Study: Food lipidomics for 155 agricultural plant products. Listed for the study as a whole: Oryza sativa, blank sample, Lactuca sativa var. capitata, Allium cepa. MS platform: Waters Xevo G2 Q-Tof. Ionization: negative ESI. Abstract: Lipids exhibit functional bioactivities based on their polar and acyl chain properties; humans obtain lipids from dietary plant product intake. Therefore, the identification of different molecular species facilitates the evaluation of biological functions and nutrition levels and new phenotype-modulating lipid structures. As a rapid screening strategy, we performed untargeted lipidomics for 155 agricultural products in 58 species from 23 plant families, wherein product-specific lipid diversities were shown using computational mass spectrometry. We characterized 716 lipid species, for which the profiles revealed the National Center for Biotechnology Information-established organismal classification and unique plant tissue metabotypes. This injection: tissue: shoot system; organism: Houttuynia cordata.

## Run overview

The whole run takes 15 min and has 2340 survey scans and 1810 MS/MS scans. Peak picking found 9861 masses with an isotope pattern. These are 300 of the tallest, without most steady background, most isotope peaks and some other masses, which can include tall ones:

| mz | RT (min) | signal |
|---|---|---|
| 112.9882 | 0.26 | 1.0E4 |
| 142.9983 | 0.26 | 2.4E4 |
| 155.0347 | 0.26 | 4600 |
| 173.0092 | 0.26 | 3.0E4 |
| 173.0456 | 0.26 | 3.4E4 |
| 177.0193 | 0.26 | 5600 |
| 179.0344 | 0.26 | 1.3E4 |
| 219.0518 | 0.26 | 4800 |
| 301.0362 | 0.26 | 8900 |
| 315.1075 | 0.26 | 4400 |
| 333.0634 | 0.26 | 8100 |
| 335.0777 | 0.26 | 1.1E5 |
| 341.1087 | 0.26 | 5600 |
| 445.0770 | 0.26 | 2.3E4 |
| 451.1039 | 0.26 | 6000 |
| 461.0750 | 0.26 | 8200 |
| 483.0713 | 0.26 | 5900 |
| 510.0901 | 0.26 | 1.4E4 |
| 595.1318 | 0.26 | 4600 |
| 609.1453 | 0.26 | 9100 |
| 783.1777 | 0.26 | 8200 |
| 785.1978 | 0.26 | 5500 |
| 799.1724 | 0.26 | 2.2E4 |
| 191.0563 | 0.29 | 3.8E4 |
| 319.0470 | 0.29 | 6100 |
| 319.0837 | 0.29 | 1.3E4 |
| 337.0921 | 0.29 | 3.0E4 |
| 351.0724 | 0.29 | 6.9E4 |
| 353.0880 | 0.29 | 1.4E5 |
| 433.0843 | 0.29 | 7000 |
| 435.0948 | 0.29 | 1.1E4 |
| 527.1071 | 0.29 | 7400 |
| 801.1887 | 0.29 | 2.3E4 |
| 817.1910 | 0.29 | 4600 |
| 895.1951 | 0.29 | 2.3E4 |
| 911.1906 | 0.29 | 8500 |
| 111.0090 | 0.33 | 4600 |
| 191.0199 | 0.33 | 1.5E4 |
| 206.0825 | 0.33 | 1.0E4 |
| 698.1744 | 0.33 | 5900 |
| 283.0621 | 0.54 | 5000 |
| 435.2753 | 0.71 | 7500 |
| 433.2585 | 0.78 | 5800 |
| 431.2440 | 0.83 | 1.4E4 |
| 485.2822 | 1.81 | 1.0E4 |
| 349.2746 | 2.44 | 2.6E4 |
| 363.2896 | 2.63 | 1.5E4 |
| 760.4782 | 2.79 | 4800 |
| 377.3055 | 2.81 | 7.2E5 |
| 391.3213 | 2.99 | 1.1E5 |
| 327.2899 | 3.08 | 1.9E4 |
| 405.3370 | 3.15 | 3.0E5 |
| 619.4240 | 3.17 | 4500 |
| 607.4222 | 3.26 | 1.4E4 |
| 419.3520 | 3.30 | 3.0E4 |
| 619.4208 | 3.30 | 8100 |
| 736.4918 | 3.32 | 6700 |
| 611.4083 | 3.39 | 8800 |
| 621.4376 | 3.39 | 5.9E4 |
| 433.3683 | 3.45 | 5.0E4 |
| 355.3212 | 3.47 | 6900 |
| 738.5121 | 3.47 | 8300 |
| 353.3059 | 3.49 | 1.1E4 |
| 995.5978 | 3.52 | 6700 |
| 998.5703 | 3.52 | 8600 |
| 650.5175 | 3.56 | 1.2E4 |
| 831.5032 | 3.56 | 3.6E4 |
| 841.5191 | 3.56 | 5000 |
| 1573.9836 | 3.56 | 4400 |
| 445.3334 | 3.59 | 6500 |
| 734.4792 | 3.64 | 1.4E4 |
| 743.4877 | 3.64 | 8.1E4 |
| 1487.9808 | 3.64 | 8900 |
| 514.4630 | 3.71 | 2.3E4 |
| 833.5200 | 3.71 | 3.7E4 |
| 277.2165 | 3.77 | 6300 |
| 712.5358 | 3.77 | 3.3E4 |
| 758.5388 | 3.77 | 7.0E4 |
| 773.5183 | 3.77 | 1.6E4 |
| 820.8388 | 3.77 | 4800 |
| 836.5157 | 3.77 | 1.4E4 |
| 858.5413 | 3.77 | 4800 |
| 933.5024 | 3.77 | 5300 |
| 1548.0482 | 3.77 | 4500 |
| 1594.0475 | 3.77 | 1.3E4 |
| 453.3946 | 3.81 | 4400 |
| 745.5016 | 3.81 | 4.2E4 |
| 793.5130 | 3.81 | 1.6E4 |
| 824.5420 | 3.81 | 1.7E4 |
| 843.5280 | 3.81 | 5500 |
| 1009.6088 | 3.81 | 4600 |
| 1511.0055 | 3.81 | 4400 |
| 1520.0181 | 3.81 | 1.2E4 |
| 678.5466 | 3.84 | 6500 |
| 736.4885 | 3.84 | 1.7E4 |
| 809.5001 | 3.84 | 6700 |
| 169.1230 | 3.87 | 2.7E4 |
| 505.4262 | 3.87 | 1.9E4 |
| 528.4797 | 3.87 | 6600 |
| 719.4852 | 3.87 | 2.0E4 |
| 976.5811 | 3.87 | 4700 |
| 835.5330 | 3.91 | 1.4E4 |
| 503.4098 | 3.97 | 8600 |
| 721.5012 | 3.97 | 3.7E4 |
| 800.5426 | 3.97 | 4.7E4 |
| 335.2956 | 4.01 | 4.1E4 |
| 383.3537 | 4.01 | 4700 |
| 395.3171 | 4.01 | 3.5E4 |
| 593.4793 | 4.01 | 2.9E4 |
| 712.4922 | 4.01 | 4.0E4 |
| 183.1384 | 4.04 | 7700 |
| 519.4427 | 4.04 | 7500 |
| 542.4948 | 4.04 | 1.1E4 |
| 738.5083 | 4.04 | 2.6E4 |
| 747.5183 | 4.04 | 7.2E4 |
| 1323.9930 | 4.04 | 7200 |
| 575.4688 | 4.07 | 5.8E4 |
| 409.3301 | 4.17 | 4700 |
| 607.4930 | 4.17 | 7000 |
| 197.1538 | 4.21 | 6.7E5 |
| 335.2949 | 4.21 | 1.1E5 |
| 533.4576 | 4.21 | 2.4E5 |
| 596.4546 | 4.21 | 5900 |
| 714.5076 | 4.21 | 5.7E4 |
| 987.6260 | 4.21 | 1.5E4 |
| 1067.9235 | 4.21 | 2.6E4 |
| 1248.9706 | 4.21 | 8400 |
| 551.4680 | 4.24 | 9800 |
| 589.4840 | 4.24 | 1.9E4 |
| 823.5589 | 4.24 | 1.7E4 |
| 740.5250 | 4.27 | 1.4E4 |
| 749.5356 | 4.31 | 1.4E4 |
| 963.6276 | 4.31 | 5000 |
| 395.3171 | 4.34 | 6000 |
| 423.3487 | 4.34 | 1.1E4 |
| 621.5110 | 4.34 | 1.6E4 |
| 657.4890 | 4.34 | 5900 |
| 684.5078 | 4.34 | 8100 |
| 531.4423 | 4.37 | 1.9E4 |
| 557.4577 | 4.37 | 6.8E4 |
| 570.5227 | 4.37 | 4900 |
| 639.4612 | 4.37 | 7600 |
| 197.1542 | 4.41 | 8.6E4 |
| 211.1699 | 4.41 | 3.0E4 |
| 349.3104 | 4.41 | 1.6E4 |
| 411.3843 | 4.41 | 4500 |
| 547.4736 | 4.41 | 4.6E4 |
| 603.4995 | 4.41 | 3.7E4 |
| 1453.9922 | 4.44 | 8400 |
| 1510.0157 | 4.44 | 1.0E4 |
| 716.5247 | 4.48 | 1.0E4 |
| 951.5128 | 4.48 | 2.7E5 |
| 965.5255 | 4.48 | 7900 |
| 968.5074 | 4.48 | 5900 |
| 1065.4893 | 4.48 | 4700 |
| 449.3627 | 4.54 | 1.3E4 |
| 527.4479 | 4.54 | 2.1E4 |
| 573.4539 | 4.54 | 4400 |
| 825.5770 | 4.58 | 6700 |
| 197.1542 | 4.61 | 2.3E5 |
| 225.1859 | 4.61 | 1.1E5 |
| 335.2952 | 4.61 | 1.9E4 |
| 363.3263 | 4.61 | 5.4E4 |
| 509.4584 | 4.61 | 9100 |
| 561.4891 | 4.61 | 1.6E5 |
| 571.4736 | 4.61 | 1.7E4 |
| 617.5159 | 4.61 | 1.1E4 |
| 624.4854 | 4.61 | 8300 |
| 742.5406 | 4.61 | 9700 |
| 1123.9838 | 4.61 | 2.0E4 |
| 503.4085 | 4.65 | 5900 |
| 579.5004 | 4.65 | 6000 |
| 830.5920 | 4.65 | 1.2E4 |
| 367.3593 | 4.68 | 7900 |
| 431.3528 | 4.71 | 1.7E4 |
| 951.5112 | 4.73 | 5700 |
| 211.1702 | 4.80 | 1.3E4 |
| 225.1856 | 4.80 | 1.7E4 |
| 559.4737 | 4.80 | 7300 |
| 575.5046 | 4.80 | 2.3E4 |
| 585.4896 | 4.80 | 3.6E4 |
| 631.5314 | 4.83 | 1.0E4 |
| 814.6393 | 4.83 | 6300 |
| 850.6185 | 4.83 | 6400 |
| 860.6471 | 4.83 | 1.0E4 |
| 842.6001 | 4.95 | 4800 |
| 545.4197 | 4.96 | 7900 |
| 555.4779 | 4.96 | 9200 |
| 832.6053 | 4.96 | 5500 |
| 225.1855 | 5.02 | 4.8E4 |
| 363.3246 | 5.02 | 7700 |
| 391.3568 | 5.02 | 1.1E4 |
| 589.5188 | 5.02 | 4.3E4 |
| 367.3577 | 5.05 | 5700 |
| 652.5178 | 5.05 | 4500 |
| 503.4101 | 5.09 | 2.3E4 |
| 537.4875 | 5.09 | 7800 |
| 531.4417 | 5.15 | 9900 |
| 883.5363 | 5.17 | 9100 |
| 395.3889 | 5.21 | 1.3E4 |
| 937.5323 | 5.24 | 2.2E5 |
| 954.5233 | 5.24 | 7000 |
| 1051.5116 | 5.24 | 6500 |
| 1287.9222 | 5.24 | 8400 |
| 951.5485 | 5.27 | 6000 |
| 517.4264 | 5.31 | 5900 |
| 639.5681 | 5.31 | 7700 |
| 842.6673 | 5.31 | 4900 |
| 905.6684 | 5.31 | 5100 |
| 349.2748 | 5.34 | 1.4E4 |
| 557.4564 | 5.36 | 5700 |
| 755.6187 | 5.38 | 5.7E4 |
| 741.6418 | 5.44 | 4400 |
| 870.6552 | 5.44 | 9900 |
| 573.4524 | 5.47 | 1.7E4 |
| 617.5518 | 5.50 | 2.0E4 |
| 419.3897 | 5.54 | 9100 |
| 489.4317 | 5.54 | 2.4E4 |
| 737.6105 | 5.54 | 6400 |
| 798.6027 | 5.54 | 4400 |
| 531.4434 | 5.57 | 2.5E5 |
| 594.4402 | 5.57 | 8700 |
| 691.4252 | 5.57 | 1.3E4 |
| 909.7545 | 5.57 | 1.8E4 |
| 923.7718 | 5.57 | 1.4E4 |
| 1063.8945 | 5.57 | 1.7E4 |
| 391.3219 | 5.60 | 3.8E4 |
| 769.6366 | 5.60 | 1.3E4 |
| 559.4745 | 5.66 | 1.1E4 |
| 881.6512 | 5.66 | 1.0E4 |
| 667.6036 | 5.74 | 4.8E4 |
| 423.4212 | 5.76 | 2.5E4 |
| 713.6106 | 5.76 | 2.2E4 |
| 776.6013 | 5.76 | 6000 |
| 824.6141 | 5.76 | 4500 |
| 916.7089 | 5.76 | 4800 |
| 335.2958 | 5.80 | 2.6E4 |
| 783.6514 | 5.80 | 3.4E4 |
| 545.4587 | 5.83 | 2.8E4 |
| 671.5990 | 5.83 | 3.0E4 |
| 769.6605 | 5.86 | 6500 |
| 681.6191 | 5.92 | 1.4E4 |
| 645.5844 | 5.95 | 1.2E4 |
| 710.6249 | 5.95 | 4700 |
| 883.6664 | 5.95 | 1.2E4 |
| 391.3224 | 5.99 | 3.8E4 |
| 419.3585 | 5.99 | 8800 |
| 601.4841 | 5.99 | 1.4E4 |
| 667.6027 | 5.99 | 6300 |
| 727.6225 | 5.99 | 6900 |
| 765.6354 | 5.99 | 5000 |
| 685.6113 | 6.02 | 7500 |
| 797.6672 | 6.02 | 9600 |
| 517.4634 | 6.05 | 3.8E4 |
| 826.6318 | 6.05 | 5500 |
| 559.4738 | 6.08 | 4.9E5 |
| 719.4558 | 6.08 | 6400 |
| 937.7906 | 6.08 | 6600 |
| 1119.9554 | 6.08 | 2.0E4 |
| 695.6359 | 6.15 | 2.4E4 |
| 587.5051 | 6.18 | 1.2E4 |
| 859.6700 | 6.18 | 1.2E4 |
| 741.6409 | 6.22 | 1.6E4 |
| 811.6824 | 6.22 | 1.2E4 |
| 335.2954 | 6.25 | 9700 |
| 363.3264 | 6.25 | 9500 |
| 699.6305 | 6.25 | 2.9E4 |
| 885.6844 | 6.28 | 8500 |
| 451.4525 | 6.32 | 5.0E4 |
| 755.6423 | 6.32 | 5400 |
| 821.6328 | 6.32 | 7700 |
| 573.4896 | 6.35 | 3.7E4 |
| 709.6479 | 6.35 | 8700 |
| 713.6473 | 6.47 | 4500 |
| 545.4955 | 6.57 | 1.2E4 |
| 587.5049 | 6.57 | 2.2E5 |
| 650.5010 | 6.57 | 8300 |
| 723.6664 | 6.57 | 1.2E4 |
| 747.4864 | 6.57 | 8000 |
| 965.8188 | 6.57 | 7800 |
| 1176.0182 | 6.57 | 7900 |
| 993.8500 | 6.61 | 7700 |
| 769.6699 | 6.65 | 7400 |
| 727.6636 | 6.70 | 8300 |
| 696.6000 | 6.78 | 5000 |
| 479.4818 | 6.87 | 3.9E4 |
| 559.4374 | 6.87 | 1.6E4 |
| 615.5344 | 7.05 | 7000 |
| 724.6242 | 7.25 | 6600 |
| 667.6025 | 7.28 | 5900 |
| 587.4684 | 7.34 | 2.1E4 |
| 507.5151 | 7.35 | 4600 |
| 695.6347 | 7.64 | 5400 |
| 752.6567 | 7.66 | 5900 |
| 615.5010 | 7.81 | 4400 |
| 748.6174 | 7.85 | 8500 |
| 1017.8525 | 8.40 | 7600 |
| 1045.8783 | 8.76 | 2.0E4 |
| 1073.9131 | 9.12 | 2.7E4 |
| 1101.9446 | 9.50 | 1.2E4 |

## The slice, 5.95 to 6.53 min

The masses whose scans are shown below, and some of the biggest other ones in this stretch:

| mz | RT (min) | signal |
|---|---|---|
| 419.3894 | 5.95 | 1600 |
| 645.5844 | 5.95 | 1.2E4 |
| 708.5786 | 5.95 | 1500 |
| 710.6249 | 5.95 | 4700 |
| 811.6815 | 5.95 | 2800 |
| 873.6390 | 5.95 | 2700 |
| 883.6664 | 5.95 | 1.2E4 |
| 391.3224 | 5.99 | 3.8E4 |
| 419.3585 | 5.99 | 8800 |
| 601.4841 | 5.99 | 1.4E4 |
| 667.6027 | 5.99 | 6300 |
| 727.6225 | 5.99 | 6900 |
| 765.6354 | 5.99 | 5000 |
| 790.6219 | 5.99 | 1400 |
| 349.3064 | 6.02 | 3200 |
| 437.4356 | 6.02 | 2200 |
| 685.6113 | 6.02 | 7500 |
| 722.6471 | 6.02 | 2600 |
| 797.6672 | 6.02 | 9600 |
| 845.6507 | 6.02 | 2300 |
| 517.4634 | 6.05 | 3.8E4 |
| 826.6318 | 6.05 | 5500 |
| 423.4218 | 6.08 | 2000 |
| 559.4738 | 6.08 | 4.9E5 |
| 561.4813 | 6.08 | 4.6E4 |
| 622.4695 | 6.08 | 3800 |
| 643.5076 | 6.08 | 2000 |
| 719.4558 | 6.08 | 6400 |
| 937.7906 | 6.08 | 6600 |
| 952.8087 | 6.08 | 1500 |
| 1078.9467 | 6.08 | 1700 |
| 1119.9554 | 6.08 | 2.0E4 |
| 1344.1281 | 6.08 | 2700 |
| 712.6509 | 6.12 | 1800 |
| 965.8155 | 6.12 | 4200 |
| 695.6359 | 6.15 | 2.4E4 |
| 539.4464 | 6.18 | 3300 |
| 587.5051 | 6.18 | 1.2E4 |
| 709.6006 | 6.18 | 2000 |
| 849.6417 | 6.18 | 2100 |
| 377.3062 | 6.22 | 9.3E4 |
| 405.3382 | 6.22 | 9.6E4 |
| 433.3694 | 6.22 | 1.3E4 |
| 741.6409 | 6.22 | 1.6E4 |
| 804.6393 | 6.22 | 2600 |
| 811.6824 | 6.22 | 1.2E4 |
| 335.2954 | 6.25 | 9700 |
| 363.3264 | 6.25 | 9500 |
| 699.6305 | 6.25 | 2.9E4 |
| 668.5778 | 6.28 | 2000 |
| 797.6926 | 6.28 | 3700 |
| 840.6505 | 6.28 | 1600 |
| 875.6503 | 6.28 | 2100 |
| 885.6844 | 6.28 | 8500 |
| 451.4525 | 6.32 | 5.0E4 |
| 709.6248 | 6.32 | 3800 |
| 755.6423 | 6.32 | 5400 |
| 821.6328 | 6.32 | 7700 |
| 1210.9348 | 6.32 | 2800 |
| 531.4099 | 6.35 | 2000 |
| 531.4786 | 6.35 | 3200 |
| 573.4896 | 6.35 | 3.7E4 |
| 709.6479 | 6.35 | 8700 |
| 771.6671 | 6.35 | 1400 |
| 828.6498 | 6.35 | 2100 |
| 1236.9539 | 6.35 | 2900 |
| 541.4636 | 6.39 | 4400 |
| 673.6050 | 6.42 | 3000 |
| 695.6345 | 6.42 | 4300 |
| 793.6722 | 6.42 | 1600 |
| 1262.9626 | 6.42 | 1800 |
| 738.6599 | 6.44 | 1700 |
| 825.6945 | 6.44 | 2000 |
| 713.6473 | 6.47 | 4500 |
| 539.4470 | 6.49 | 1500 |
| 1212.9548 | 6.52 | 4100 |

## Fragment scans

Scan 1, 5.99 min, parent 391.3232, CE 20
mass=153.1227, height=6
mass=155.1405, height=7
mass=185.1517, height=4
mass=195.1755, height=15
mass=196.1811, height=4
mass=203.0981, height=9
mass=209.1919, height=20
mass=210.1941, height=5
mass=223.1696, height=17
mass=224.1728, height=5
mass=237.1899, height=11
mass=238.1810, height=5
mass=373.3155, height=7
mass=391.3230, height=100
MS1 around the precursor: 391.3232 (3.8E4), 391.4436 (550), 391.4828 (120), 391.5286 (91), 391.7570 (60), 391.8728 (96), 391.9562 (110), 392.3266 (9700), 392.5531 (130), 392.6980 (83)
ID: Candidate ion formulas, none certain: C25H43O3-, score 0.84. Assuming C25H43O3-: assigned ions: 223.1696 C14H23O2-, 209.1919 C14H25O-, 195.1755 C13H23O-. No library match.

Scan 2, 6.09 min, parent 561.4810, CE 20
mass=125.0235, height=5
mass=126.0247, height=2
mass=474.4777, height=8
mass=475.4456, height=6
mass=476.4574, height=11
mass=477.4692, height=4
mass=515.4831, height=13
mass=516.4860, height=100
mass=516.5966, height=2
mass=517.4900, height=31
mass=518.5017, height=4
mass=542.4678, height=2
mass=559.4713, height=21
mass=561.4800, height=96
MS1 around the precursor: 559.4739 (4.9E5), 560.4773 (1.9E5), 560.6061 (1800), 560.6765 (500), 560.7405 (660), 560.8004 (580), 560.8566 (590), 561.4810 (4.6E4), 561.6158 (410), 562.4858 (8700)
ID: Tentative composition C36H63O4-. What was isolated is the M+2 isotope of that ion.

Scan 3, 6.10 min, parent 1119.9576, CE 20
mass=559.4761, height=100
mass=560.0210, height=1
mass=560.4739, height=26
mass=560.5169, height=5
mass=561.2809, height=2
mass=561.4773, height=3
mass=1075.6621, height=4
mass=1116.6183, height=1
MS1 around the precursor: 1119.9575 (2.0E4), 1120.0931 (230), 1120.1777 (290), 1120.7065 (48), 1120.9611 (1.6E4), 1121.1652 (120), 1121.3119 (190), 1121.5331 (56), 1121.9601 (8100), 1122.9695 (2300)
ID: Tentative composition C72H127O8-. This ion alone may not settle the call. Much of the strong signal is not assigned to this ion.

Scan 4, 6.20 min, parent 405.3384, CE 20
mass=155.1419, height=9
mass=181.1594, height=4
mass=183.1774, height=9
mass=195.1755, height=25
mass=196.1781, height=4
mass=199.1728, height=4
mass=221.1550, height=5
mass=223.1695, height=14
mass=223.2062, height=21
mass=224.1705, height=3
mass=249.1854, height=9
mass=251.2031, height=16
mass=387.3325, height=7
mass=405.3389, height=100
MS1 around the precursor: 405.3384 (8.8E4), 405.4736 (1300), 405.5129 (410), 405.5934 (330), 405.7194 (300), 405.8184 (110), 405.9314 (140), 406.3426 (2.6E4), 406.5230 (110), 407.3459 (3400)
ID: Tentative composition C26H45O3-. A better scan would help confirm this. Estimated probability 0.75.
Peak formulas, by exact mass:
m/z 181.1594 C12H21O-
m/z 195.1755 C13H23O-
m/z 221.1550 C14H21O2-
m/z 223.1695 C14H23O2-
m/z 223.2062 C15H27O-
m/z 249.1854 C16H25O2-
m/z 405.3389 C26H45O3- (precursor)

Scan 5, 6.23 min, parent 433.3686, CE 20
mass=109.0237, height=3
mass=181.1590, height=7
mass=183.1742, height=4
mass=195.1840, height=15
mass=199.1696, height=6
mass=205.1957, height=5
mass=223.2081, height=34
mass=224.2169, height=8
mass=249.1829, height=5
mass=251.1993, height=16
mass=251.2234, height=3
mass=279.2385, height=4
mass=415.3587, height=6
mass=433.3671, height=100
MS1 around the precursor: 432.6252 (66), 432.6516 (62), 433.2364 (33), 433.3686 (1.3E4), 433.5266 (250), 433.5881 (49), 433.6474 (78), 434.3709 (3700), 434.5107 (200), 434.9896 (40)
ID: Tentative composition C28H49O3-. This spectrum alone may not be enough to confirm it.

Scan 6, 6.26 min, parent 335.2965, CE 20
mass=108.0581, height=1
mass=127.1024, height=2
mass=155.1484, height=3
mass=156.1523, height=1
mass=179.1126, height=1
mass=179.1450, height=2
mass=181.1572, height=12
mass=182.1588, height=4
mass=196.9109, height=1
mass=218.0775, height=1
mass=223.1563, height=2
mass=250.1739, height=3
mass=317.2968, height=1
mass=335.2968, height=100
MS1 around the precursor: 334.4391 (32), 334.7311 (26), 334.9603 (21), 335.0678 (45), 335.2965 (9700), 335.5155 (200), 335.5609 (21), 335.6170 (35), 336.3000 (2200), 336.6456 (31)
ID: Tentative composition C22H39O2-. A better scan would help confirm this.

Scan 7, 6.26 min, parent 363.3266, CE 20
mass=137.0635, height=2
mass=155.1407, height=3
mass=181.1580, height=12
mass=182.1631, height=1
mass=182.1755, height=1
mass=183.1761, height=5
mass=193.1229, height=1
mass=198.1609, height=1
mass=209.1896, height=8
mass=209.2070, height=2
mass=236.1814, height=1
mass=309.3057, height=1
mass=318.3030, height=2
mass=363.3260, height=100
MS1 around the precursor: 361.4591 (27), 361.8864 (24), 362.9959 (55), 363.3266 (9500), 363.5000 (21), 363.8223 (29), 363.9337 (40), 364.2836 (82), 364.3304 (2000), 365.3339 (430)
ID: Tentative composition C24H43O2-.

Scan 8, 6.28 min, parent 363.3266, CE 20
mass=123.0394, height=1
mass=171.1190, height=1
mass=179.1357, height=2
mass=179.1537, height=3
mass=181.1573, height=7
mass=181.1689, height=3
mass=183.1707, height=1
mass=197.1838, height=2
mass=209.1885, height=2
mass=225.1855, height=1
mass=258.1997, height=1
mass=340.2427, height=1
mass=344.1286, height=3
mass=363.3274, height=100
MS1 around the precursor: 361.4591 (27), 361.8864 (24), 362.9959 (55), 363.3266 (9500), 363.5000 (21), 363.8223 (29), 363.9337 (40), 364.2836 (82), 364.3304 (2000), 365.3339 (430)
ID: Tentative composition C24H43O2-. A better scan would help confirm this.

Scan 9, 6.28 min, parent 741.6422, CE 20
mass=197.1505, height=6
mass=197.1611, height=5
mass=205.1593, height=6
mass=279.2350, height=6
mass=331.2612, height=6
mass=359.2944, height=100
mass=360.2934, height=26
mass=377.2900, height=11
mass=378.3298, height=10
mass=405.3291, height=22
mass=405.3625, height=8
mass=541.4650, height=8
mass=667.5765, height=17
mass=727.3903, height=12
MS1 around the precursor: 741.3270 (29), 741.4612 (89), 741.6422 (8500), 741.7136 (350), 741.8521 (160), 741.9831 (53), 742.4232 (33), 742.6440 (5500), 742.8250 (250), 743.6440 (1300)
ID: Tentative composition C48H85O5-. A better scan would help confirm this. Estimated probability 0.74.
Peak formulas, by exact mass:
m/z 205.1593 C14H21O-
m/z 359.2944 C24H39O2-
m/z 541.4650 C36H61O3-

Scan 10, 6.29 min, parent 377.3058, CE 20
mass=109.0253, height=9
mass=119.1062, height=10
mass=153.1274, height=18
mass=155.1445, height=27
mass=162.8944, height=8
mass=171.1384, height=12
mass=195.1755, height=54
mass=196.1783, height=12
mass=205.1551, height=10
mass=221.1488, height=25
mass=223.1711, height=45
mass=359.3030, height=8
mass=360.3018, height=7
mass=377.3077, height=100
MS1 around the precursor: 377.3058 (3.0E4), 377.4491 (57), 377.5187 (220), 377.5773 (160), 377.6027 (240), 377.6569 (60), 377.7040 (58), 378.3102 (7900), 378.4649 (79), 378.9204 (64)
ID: Tentative composition C24H41O3-. A better scan would help confirm this. Estimated probability 0.80.
Peak formulas, by exact mass:
m/z 153.1274 C10H17O-
m/z 155.1445 C10H19O-
m/z 171.1384 C10H19O2-
m/z 195.1755 C13H23O-
m/z 223.1711 C14H23O2-
m/z 360.3018 C24H40O2-•
m/z 377.3077 C24H41O3- (precursor)

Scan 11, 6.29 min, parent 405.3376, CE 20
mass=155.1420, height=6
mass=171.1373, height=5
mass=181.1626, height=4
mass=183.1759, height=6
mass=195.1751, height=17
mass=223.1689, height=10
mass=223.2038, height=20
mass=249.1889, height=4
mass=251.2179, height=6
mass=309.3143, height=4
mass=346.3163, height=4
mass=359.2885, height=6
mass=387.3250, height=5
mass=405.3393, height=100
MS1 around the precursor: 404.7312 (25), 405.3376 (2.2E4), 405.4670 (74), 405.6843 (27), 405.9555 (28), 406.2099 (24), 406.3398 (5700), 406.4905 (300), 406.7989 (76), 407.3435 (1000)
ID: Tentative composition C26H45O3-.

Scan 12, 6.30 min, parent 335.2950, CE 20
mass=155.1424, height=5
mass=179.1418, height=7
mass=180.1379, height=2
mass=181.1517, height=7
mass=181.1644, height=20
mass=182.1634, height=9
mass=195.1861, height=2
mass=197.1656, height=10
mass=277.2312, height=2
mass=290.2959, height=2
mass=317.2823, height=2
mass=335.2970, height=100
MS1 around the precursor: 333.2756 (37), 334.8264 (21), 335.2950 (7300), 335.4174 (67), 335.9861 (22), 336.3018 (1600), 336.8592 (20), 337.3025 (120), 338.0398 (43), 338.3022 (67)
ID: Tentative composition C22H39O2-.

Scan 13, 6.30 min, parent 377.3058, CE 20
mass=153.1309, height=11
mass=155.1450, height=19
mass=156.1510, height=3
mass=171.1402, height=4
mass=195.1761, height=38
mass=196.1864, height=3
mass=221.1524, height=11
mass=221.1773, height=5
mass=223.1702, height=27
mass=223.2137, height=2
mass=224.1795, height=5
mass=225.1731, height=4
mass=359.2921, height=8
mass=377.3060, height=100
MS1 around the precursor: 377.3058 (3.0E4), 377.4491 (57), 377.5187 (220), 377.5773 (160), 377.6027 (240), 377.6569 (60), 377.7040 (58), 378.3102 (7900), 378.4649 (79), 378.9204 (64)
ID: Tentative composition C24H41O3-. A better scan would help confirm this.

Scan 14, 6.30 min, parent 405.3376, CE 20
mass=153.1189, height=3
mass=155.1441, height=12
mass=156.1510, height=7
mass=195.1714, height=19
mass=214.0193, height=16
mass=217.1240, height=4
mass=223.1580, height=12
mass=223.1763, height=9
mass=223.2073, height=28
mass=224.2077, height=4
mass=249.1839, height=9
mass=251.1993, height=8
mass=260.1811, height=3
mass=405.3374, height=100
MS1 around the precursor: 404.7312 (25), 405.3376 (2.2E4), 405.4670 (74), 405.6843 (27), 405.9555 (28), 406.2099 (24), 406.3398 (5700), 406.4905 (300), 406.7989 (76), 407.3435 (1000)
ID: Tentative composition C26H45O3-.

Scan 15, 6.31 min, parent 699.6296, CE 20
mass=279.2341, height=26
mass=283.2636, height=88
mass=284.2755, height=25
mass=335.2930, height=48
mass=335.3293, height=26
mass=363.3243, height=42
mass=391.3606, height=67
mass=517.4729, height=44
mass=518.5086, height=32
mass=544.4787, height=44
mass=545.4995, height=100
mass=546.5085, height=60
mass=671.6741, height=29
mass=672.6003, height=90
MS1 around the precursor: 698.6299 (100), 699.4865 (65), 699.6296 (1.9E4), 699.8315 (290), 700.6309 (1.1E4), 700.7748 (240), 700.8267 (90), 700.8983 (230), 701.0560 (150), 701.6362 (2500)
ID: Candidate ion formulas, none certain: C41H83N2O6-, score 0.08. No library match.

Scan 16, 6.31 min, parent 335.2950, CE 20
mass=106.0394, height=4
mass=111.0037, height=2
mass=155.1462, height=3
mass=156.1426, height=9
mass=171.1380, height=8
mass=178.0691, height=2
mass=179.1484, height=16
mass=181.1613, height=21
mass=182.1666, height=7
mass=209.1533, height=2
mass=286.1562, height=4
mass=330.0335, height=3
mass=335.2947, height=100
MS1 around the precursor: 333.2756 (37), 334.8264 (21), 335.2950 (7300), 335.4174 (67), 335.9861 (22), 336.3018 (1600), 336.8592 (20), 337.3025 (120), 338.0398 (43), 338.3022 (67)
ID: Tentative composition C22H39O2-.

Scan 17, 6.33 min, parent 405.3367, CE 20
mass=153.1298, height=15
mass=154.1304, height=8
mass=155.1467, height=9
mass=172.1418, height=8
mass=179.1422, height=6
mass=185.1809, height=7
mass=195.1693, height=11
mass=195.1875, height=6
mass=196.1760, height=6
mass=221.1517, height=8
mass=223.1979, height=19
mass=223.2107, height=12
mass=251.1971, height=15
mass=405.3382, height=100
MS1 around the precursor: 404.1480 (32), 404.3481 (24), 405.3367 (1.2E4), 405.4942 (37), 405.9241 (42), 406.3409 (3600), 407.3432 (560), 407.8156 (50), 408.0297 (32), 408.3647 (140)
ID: Tentative composition C26H45O3-. A better scan would help confirm this.

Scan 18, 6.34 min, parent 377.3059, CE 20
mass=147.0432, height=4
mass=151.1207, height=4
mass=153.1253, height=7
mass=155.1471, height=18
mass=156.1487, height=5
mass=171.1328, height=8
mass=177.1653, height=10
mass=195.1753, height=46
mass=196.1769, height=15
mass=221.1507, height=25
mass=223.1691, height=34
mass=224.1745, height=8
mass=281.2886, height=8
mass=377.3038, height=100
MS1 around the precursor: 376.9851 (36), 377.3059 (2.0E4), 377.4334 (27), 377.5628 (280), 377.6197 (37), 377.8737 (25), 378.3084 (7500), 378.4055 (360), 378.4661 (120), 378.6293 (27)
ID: Tentative composition C24H41O3-. A better scan would help confirm this.

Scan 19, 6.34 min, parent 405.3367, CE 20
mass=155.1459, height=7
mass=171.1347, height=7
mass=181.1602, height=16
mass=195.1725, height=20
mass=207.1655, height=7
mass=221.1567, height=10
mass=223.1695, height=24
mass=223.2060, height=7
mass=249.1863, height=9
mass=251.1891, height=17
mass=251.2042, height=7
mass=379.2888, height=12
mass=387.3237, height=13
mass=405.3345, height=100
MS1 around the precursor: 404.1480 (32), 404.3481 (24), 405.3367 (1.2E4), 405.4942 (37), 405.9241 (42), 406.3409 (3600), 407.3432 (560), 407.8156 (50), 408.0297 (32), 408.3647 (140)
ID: Tentative composition C26H45O3-. A better scan would help confirm this.

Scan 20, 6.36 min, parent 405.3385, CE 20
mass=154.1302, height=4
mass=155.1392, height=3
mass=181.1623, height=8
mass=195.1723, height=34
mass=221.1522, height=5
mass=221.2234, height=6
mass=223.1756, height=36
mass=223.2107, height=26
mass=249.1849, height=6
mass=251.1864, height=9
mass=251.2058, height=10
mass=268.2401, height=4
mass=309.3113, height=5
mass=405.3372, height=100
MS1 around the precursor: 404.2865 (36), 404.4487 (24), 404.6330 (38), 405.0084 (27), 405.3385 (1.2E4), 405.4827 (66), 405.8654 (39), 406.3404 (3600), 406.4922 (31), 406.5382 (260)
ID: Tentative composition C26H45O3-. A better scan would help confirm this.

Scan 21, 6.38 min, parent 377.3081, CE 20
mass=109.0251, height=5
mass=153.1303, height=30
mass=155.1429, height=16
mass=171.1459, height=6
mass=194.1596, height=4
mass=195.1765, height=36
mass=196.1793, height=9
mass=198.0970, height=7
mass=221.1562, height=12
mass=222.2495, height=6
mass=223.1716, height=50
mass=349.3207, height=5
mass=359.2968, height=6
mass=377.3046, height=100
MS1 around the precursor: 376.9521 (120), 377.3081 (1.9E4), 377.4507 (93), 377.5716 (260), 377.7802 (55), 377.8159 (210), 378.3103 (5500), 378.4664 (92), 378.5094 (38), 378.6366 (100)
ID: Tentative composition C24H41O3-. A better scan would help confirm this.

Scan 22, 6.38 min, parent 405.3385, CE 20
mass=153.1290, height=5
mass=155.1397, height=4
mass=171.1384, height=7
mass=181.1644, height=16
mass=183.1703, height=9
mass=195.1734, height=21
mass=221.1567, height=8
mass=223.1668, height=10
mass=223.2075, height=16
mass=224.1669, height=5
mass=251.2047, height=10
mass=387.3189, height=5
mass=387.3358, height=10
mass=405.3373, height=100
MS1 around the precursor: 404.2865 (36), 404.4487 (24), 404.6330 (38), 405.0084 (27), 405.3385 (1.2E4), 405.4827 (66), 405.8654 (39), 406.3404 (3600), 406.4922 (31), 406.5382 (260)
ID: Tentative composition C26H45O3-. A better scan would help confirm this.

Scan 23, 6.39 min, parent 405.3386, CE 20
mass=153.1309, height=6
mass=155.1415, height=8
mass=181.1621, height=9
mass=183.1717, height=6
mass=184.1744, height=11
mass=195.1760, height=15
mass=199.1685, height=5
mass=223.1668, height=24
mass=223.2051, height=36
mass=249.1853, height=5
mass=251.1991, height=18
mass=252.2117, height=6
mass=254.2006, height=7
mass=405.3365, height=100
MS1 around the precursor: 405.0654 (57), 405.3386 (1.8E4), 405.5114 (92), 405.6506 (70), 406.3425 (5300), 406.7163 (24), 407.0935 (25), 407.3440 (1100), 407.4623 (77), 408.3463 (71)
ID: Tentative composition C26H45O3-. A better scan would help confirm this.

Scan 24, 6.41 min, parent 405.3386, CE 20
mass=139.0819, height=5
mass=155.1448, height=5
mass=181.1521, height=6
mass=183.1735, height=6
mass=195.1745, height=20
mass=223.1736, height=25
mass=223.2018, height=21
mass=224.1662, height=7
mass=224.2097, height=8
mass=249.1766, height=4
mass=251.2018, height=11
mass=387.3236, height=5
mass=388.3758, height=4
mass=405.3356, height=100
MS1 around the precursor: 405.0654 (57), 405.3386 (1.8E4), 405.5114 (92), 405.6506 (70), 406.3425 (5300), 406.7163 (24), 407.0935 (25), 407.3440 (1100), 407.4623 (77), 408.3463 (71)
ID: Tentative composition C26H45O3-. A better scan would help confirm this.

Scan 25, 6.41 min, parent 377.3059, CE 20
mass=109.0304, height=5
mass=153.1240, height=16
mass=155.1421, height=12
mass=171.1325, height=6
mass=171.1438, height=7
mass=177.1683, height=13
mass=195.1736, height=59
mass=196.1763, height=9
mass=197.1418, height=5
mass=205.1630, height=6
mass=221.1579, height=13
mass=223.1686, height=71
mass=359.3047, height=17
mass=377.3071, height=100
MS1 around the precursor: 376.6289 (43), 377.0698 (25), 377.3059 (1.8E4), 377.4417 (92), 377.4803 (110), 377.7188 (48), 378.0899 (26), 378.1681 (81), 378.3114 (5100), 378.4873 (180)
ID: Tentative composition C24H41O3-. A better scan would help confirm this.

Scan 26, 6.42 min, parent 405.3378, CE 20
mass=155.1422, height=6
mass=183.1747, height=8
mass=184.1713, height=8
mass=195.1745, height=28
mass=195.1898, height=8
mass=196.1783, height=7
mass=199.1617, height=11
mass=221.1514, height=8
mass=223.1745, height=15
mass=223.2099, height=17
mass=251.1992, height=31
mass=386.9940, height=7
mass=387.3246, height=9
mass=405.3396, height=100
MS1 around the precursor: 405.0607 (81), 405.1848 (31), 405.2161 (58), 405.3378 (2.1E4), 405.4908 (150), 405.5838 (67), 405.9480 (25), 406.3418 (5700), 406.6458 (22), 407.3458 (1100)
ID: Tentative composition C26H45O3-.

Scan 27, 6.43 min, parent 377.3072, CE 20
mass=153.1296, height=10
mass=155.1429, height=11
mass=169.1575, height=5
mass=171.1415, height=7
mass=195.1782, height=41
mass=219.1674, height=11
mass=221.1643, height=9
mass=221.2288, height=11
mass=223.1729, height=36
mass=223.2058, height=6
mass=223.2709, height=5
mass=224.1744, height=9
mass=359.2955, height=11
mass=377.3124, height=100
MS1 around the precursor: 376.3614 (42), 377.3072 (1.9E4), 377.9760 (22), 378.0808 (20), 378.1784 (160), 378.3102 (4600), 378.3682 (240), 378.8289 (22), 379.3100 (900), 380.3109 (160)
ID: Losses from the precursor: H2O to 359.2955. No formula scored well. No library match.

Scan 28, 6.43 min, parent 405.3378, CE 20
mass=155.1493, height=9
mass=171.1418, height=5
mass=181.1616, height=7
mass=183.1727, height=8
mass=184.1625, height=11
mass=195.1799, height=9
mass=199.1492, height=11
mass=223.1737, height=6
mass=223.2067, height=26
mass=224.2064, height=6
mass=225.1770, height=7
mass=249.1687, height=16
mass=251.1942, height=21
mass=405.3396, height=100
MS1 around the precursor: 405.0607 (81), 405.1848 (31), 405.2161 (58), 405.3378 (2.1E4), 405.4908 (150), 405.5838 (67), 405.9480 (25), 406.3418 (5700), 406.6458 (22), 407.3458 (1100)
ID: Tentative composition C26H45O3-.

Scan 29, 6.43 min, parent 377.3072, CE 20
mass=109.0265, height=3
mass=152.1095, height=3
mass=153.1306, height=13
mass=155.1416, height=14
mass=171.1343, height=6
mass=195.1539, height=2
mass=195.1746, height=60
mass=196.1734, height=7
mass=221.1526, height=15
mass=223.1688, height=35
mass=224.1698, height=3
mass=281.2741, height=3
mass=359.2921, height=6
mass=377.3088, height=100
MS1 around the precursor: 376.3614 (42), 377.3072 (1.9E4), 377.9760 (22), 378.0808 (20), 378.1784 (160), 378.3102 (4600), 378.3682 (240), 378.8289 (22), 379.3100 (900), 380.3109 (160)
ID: Candidate ion formulas, none certain: C24H41O3-, score 0.50. Assuming C24H41O3-: peaks explained: 223.1688 C14H23O2-, 195.1746 C13H23O-. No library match.

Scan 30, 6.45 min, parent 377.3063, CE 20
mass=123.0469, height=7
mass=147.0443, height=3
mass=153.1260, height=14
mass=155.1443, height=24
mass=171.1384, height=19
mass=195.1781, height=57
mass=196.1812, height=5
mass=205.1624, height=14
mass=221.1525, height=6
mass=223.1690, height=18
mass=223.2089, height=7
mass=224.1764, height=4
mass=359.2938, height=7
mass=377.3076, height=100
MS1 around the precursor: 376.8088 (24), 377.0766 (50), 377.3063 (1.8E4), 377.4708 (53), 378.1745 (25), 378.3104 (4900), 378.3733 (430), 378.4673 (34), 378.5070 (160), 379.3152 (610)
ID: Tentative composition C24H41O3-. A better scan would help confirm this.

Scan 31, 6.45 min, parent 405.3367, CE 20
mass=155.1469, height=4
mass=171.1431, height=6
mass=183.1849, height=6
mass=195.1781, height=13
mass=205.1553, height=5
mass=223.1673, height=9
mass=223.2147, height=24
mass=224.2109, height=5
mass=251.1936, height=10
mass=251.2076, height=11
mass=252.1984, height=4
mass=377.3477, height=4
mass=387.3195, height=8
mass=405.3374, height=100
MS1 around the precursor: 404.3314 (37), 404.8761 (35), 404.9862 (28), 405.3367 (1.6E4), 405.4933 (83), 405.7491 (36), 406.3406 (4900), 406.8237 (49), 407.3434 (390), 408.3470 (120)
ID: Tentative composition C26H45O3-. A better scan would help confirm this.

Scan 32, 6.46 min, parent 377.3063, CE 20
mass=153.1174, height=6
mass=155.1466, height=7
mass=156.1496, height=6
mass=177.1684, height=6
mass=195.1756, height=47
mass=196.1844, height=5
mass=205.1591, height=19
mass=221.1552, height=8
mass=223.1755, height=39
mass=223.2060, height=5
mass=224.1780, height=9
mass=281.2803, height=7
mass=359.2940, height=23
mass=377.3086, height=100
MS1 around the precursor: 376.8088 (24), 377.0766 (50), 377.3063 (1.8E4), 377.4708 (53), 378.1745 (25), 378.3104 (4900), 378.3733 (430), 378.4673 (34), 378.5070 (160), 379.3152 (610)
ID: Losses from the precursor: H2O to 359.2940. By mass alone: 156.1496 C8H18N3-. No formula scored well. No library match.

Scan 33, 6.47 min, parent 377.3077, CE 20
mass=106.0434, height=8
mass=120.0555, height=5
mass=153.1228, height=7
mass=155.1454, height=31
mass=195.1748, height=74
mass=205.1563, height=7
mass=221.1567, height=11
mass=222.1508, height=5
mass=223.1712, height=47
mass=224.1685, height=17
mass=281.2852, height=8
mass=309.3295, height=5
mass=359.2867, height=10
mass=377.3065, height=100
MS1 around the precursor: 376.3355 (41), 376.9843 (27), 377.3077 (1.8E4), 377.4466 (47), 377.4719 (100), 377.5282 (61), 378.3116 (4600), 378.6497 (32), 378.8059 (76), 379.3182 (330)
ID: Tentative composition C24H41O3-. A better scan would help confirm this. Estimated probability 0.80.
Peak formulas, by exact mass:
m/z 195.1748 C13H23O-
m/z 223.1712 C14H23O2-
m/z 281.2852 C19H37O- (C5H4O2 lost)
m/z 377.3065 C24H41O3- (precursor)

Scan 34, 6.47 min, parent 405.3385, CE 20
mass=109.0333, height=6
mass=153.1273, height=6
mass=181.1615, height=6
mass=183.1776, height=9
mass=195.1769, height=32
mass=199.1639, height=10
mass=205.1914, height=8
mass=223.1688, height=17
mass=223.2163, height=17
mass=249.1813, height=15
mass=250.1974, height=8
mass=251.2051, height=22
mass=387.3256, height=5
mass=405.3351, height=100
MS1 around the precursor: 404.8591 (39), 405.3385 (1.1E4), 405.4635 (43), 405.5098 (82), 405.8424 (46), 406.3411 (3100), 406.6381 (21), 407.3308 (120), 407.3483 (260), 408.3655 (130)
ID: Tentative composition C26H45O3-.

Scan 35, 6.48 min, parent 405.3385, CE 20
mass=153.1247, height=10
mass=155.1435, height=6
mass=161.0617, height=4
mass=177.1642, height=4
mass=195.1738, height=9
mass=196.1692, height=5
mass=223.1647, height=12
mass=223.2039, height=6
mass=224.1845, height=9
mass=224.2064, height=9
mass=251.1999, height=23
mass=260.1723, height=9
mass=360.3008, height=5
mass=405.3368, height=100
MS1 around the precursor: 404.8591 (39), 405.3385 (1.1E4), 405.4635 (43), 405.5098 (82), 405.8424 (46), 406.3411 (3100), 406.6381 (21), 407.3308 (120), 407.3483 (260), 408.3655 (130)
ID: Tentative composition C26H45O3-. A better scan would help confirm this.

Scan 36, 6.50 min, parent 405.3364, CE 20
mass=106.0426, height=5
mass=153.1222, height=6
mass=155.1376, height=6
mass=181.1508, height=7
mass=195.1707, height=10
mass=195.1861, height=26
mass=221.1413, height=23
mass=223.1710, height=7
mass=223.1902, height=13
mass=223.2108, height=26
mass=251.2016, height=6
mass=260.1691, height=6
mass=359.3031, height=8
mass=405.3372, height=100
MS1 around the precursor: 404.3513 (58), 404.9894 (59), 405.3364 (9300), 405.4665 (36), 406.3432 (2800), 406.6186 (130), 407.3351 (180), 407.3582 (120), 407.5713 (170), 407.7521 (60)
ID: Tentative composition C26H45O3-. A better scan would help confirm this.

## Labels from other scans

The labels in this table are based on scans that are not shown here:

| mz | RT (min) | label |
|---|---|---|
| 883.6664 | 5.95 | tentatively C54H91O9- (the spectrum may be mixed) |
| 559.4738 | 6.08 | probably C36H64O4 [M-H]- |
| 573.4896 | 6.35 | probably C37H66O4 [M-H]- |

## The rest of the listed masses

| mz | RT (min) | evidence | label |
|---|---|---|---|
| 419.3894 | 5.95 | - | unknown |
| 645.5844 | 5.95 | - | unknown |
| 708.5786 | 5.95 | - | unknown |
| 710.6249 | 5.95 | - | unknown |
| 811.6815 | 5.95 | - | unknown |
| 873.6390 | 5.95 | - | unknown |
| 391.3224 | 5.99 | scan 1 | unknown |
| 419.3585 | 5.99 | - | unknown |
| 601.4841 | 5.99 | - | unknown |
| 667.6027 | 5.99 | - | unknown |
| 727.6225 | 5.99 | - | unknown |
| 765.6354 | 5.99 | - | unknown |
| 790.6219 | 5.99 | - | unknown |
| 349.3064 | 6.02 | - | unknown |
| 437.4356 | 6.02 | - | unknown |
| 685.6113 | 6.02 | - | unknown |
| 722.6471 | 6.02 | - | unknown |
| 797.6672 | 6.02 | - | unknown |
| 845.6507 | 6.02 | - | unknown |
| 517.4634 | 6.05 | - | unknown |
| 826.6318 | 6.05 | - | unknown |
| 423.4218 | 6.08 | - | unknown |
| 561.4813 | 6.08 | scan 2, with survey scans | probably an isotope peak of 559.4738 |
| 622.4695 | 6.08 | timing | probably [M+NO3]- of the molecule that gives 559.4738 (C36H64O4) |
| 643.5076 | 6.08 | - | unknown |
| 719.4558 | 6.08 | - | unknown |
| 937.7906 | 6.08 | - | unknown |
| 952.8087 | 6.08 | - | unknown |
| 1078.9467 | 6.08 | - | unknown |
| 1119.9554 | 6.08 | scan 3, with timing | probably [2M-H]- of the molecule that gives 559.4738 (C36H64O4) |
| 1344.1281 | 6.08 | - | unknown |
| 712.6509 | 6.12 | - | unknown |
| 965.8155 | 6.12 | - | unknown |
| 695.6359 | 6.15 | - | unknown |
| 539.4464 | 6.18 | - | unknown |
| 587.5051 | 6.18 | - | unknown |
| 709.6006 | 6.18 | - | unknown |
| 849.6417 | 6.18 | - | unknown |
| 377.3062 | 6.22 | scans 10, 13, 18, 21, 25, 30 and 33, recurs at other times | tentatively C24H41O3- (perhaps background, or a peak's tail) |
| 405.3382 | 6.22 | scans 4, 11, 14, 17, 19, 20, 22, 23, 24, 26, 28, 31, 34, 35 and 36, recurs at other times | tentatively C26H45O3- (perhaps background, or a peak's tail) |
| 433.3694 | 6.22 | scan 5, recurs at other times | tentatively C28H49O3- (perhaps background, or a peak's tail) |
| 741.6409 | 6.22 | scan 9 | tentatively C48H85O5- |
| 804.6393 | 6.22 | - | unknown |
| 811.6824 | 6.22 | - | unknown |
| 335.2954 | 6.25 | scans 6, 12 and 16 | tentatively C22H39O2- |
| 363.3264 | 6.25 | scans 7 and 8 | tentatively C24H43O2- |
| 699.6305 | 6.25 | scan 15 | unknown |
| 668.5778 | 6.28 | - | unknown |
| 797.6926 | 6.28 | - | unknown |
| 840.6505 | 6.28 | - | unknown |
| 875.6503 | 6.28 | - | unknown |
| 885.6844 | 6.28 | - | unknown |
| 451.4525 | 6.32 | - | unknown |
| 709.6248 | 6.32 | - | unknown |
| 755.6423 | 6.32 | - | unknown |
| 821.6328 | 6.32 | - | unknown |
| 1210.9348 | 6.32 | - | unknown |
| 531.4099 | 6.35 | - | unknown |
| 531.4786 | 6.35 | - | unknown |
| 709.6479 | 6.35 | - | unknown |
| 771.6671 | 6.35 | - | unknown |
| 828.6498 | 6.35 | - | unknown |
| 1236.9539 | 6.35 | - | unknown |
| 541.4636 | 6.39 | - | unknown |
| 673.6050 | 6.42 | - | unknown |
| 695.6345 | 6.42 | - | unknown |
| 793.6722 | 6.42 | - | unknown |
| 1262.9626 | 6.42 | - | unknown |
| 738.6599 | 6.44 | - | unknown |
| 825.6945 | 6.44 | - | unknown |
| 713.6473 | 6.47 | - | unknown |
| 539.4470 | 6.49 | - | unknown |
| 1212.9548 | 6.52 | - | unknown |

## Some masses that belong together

- At 6.08 min, 3 masses probably come from one molecule, C36H64O4: 559.4738 [M-H]-, 622.4695 [M+NO3]- and 1119.9554 [2M-H]-.